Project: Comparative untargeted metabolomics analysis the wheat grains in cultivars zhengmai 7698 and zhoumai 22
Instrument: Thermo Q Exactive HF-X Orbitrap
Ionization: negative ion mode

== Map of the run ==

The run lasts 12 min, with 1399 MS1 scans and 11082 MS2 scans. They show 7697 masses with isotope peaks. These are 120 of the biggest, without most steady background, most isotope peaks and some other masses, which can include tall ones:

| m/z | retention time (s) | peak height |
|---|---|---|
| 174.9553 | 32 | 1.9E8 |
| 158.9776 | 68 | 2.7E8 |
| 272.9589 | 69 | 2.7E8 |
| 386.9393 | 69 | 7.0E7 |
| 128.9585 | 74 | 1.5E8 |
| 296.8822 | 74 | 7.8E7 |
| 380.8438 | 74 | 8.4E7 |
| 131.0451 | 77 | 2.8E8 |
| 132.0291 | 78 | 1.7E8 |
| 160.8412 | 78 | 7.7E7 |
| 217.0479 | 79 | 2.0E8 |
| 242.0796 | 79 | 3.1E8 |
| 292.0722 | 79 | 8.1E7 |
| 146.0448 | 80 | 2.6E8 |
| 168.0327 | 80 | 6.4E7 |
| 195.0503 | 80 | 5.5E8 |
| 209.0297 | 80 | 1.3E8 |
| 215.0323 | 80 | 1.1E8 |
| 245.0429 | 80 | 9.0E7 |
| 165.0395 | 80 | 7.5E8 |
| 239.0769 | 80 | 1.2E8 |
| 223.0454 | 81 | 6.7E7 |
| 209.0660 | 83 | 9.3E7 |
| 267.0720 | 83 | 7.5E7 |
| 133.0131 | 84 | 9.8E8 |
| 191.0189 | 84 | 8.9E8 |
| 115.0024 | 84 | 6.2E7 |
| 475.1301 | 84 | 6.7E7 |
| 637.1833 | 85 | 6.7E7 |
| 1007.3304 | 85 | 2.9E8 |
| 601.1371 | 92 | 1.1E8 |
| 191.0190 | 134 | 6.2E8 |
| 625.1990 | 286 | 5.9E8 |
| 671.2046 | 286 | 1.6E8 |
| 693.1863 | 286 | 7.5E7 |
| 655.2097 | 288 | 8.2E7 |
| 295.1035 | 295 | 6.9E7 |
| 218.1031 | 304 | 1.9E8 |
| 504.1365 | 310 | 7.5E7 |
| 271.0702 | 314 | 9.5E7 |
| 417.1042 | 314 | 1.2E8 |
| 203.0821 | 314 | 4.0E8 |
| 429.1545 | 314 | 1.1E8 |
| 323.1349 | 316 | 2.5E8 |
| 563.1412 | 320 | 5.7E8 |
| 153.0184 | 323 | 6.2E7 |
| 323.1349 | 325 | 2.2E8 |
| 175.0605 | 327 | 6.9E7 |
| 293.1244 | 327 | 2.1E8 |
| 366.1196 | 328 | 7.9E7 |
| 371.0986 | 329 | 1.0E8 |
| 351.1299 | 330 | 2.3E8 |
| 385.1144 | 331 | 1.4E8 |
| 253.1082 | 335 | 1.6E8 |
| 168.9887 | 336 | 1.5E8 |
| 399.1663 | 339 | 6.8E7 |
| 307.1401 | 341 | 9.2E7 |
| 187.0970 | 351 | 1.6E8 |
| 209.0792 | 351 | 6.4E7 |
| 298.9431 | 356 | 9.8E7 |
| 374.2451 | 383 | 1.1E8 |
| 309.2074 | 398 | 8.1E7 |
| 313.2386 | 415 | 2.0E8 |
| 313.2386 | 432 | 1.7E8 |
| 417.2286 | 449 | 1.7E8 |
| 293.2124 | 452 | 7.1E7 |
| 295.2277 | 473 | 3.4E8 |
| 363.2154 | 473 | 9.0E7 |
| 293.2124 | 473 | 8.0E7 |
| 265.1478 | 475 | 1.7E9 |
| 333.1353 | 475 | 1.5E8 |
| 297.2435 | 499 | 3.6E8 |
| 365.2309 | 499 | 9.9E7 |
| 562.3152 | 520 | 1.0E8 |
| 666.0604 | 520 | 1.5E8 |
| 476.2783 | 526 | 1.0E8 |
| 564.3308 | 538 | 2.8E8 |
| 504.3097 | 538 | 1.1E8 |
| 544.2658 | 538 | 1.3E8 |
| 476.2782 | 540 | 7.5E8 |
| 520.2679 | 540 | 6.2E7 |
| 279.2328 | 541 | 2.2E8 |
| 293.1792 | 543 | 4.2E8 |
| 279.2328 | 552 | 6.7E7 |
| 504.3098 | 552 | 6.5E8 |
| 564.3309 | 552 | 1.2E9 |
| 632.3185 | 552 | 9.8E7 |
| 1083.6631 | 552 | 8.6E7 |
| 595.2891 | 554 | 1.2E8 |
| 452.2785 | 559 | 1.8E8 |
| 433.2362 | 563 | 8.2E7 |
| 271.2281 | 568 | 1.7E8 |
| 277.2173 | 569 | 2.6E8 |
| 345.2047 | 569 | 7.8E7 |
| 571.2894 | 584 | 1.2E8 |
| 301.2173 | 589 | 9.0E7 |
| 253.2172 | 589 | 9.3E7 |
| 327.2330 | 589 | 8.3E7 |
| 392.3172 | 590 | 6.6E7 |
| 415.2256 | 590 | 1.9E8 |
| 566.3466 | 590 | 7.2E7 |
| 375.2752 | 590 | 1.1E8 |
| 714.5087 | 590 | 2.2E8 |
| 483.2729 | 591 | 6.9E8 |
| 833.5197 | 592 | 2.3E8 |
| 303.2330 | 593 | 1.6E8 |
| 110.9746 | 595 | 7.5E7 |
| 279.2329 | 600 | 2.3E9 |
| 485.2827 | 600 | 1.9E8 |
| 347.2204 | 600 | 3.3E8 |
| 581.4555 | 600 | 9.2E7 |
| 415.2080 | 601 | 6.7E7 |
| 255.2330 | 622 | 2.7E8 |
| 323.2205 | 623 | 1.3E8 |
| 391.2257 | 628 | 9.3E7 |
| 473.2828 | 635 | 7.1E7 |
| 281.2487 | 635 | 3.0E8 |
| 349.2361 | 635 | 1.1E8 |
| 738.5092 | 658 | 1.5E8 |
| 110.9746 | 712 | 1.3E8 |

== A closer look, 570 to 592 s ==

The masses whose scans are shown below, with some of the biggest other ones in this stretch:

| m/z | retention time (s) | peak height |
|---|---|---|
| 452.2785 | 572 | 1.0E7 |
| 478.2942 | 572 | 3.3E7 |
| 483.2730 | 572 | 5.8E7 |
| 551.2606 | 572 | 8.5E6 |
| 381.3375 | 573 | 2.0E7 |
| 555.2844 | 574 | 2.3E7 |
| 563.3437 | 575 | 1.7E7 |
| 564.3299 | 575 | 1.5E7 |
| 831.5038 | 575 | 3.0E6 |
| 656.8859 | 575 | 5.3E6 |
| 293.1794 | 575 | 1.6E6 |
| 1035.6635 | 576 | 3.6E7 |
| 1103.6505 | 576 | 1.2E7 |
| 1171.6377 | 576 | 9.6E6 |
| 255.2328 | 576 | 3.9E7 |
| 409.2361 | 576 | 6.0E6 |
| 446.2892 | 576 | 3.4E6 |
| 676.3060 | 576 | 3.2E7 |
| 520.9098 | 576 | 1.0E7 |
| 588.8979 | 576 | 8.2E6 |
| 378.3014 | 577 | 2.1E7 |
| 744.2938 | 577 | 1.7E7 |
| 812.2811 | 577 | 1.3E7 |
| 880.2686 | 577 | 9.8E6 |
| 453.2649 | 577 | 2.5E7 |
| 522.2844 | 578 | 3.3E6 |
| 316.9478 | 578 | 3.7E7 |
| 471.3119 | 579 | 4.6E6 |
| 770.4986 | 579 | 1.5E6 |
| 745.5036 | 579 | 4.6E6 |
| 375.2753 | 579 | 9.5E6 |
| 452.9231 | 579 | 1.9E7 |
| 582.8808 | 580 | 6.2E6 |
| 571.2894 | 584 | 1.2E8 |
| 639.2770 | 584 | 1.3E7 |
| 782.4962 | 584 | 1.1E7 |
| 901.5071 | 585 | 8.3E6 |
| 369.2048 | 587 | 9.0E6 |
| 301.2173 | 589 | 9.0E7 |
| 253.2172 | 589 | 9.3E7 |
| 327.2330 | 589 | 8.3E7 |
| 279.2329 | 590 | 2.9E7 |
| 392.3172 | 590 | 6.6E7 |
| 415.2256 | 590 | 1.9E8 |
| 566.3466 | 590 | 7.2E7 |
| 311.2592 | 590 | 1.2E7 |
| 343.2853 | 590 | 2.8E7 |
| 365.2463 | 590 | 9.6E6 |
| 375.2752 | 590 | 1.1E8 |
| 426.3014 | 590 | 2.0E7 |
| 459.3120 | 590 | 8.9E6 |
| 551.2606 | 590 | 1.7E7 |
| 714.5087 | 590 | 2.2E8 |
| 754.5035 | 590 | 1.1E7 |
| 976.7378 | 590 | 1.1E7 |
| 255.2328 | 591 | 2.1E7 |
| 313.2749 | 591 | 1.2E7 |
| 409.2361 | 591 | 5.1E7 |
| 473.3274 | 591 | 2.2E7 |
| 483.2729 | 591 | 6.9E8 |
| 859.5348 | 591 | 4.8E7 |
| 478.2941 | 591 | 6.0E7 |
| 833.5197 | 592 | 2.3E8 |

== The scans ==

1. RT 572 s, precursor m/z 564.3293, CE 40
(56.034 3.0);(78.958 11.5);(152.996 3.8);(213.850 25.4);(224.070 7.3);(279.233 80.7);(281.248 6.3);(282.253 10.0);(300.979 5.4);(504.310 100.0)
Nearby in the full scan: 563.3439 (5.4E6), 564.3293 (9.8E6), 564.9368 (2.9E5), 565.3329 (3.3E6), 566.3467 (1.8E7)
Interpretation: The ion is C27H51NO9P-. A better scan would help confirm this.

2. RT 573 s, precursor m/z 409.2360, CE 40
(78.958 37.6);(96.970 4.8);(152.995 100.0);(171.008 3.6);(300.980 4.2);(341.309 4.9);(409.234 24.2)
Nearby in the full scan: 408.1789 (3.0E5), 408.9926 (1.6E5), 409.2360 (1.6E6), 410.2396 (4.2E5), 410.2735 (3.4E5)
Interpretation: Likely the lipid LPA 16:0 (C19H39O7P, [M-H]-). (p = 0.84).
Peaks: 409.234 = precursor | 152.995 = C3H6O5P- | 96.970 = H2O4P- | 78.958 = O3P-

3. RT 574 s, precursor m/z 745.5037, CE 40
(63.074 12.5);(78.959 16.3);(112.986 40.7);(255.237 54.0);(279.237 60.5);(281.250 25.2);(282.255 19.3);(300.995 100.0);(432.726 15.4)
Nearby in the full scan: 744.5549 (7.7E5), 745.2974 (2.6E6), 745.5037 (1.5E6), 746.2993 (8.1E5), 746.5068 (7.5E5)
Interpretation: The ion is C40H74O10P-. Much of the strong signal is not assigned to this ion. The spectrum may be mixed.

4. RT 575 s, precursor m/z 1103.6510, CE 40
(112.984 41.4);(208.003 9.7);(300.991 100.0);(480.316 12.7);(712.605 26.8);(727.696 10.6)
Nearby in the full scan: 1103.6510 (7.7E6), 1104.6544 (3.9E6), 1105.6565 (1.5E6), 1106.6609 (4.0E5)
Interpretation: Tentative composition C60H95O18-. A better scan would help confirm this.

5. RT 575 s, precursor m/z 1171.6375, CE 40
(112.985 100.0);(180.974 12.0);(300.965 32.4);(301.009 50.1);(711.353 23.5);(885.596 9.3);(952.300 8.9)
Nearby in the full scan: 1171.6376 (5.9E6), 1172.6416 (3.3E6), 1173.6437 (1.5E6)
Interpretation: Tentative composition C61H96NaO20-. This ion alone may not settle the call. (p = 0.60).
Peaks: 885.596 = C59H81O6- | 112.985 = C2H2NaO4-

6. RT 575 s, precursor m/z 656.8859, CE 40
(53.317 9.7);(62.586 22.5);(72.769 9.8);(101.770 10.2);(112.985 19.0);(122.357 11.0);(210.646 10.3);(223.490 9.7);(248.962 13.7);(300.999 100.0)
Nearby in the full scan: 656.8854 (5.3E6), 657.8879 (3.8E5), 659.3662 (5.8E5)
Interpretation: Likely inorganic or metal-containing ion. (p = 0.80)

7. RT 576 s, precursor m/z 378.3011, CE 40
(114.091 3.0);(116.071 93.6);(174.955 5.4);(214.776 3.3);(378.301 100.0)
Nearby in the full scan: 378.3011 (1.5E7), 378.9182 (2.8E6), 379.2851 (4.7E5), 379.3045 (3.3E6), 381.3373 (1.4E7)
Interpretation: Tentatively the lipid FA 18:2 amide of valine (C23H41NO3, [M-H]-). (p = 0.60).
Peaks: 378.301 = precursor | 116.071 = C5H10NO2-

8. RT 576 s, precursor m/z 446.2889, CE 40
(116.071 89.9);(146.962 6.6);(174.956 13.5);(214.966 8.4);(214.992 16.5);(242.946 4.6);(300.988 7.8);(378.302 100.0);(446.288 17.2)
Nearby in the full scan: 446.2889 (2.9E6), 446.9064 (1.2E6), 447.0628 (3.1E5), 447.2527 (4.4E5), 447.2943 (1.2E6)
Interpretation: Comes out with scan 7, and together they fit one molecule, C23H41NO3, as [M-H]- there and [M-H+HCOONa]- here. So this ion is probably C24H41NNaO5-.

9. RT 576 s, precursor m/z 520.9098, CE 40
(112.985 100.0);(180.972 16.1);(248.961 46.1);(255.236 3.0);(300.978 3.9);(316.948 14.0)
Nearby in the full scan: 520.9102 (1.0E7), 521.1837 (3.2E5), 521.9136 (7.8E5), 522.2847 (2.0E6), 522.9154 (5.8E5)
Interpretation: Likely inorganic or metal-containing ion. (p = 0.80)

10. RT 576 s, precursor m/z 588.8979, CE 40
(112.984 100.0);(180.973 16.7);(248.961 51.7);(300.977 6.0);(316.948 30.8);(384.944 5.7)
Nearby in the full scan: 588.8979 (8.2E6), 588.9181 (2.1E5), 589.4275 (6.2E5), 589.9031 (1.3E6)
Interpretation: Likely inorganic or metal-containing ion. (p = 0.80)

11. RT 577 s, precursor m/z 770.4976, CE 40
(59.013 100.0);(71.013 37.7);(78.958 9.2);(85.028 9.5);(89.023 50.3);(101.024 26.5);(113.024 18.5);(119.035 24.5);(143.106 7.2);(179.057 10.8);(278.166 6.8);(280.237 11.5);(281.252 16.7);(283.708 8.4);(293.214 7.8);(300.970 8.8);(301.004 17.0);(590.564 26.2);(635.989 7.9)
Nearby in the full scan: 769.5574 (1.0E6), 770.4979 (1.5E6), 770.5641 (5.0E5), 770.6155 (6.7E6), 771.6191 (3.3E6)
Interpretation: Not annotated. The spectrum may be mixed.

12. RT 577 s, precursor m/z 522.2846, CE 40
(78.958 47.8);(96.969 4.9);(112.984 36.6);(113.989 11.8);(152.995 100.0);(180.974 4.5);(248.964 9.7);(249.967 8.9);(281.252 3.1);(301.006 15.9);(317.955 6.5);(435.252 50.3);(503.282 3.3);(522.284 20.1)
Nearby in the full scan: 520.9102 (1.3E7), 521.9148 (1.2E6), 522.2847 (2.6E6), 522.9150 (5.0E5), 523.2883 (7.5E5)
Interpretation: The ion is C24H45NO9P-. (p = 1.00). Class: Glycerophospholipids.
Peaks: 522.284 = precursor | 152.995 = C3H6O5P- | 96.969 = H2O4P- | 78.958 = O3P-

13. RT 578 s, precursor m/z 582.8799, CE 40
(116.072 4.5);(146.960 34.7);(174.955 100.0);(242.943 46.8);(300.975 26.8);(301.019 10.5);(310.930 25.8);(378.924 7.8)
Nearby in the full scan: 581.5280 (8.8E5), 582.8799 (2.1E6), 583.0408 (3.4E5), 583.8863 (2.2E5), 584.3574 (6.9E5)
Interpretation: Likely inorganic or metal-containing ion. (p = 0.80)

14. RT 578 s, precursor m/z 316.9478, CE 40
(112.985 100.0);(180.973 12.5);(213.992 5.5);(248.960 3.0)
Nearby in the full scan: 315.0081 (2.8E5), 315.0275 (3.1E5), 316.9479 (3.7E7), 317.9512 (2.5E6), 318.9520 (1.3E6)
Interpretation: Likely salt cluster ion: C5HO6F6Na2-. (p = 0.95)

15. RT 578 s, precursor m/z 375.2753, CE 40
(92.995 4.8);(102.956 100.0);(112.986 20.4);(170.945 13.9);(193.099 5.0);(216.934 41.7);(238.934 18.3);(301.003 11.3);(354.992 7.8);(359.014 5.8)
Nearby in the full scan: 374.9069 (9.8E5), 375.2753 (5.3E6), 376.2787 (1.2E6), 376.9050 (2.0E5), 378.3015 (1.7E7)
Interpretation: Tentative composition C20H39O6-. A better scan would help confirm this. Much of the strong signal is not assigned to this ion.

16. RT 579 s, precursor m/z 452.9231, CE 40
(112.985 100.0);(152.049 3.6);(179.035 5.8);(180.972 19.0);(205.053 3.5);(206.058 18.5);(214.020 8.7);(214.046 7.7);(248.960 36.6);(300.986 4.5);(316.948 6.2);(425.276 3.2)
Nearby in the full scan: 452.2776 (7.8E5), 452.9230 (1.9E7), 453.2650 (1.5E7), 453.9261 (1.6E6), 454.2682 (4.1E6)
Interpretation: Likely salt cluster ion: C7H7O14Na6-. (p = 0.91)

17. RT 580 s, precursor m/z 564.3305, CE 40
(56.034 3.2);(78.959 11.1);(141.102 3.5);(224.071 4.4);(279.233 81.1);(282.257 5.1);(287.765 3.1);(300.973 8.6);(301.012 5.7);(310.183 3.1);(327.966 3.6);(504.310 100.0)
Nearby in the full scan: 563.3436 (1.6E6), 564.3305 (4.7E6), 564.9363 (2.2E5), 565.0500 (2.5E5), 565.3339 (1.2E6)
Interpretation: The ion is C27H51NO9P-. A better scan would help confirm this.

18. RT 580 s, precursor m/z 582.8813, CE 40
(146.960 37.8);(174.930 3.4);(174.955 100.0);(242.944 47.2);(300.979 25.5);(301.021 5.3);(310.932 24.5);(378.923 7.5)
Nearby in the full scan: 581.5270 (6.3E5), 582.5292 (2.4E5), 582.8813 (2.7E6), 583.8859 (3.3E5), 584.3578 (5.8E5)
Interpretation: Likely inorganic or metal-containing ion. (p = 0.80)

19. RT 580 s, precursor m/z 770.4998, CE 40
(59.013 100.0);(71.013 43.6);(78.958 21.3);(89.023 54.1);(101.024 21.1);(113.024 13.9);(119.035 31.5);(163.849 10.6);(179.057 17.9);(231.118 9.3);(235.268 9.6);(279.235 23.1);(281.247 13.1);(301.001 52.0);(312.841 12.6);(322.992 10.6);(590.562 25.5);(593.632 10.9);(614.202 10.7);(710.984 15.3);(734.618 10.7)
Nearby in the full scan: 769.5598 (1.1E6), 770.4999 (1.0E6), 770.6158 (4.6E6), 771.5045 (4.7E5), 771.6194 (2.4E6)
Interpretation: No annotation. The spectrum may be mixed.

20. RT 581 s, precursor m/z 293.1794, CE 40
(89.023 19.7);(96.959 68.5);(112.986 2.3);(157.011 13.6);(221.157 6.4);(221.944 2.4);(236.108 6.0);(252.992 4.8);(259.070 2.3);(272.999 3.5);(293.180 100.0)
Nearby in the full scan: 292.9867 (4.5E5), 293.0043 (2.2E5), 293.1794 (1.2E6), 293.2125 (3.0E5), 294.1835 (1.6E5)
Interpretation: Formula candidates: C14H29O4S-, score 0.57. The first would be C14H30O4S as [M-H]-. If C14H29O4S-: assigned product ions: 221.157 C11H25O2S-, 96.959 HO4S-, 89.023 C3H5O3-.

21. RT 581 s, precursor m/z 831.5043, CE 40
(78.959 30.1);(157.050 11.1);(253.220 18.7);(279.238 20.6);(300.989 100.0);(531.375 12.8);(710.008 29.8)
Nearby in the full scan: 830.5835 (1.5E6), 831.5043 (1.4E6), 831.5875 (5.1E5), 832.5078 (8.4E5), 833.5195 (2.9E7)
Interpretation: The ion is C43H76O13P-. (p = 0.94). Class: Glycerophospholipids. A better scan would help confirm this.
Peaks: 157.050 = C7H9O4- | 78.959 = O3P-

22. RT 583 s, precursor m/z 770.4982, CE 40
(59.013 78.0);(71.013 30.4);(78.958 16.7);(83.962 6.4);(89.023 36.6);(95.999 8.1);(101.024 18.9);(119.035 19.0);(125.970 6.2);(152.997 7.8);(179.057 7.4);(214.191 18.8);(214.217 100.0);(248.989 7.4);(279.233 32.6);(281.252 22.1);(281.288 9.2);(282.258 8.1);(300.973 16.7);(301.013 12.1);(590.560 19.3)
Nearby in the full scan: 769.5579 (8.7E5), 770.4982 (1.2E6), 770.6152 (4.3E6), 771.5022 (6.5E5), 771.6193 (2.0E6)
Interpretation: Unassigned. The spectrum may be mixed.

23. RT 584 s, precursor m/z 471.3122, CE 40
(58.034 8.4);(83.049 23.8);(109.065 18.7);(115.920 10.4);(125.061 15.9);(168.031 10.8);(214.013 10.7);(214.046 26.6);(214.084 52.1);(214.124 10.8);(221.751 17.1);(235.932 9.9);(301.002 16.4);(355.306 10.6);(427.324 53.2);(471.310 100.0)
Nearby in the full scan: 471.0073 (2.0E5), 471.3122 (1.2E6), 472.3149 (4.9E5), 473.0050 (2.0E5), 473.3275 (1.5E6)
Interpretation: The ion is C29H43O5-. A better scan would help confirm this.

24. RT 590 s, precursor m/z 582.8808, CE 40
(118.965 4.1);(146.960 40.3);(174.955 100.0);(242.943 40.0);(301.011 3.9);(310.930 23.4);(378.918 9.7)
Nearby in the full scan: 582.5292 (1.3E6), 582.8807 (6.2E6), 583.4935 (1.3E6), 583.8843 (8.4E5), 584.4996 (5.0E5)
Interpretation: Likely inorganic or metal-containing ion. (p = 0.80)

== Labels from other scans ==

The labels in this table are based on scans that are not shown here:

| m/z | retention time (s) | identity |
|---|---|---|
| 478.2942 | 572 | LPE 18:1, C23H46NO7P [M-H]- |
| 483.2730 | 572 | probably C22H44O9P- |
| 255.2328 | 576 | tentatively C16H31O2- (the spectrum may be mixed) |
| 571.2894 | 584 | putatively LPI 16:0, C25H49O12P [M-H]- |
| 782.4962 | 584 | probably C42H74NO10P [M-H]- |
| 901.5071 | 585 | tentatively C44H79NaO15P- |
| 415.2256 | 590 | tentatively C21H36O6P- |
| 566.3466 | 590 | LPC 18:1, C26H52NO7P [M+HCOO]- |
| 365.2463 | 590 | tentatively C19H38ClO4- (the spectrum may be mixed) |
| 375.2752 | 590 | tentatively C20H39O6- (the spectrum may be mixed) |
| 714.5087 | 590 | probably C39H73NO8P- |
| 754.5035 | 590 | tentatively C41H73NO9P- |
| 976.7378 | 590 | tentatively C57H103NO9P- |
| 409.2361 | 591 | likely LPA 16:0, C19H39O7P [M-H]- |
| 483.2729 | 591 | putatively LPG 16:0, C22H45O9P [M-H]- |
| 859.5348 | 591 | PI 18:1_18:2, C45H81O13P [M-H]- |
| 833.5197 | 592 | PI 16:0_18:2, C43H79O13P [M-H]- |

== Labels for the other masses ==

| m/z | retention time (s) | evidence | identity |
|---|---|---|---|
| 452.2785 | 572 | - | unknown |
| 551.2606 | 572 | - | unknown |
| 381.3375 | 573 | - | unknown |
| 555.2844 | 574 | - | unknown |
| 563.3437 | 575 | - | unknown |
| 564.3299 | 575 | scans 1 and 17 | probably C27H51NO9P- |
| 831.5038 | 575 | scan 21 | probably C43H76O13P- |
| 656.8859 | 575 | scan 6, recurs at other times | probably an inorganic or metal-containing ion (perhaps background, or a peak's tail) |
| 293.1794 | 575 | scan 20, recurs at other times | unknown (perhaps background, or a peak's tail) |
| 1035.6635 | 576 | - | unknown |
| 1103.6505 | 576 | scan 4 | tentatively C60H95O18- |
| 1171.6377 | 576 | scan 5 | tentatively C61H96NaO20- |
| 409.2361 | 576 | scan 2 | likely LPA 16:0, C19H39O7P [M-H]- |
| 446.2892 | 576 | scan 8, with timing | probably [M-H+HCOONa]- of the molecule that gives 378.3014 (tentatively FA 18:2 amide of valine) |
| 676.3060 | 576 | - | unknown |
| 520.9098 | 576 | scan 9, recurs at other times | probably an inorganic or metal-containing ion (perhaps background, or a peak's tail) |
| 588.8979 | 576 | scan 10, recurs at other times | probably an inorganic or metal-containing ion (perhaps background, or a peak's tail) |
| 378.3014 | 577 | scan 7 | tentatively FA 18:2 amide of valine, C23H41NO3 [M-H]- |
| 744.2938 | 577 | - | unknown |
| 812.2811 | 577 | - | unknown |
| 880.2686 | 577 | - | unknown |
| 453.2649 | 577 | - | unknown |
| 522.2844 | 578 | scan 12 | C24H45NO9P- |
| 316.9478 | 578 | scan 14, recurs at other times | probably a salt cluster ion (perhaps background, or a peak's tail) |
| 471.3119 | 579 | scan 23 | probably C29H43O5- |
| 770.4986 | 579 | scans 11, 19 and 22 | unknown |
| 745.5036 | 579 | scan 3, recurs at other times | probably C40H74O10P- (the spectrum may be mixed) (perhaps background, or a peak's tail) |
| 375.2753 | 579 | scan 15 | tentatively C20H39O6- (the spectrum may be mixed) |
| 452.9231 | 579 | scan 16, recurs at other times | probably a salt cluster ion (perhaps background, or a peak's tail) |
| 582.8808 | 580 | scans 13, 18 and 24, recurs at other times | probably an inorganic or metal-containing ion (perhaps background, or a peak's tail) |
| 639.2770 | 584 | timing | probably [M-H+HCOONa]- of the molecule that gives 571.2894 (putatively LPI 16:0) |
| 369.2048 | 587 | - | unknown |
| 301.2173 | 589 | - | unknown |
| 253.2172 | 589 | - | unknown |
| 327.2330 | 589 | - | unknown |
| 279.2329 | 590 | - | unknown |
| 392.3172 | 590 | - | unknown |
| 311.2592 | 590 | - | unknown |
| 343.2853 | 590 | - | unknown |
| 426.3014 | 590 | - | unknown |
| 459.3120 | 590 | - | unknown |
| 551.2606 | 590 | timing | probably [M-H+HCOONa]- of the molecule that gives 483.2729 (putatively LPG 16:0) |
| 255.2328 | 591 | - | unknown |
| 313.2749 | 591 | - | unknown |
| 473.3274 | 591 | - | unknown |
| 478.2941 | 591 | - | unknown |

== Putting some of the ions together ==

- At 577 s, 2 masses probably come from one molecule, tentatively FA 18:2 amide of valine (C23H41NO3): 378.3014 [M-H]- and 446.2892 [M-H+HCOONa]-.
- At 584 s, 2 masses probably come from one molecule, putatively LPI 16:0 (C25H49O12P): 571.2894 [M-H]- and 639.2770 [M-H+HCOONa]-.
- At 591 s, 2 masses probably come from one molecule, putatively LPG 16:0 (C22H45O9P): 483.2729 [M-H]- and 551.2606 [M-H+HCOONa]-.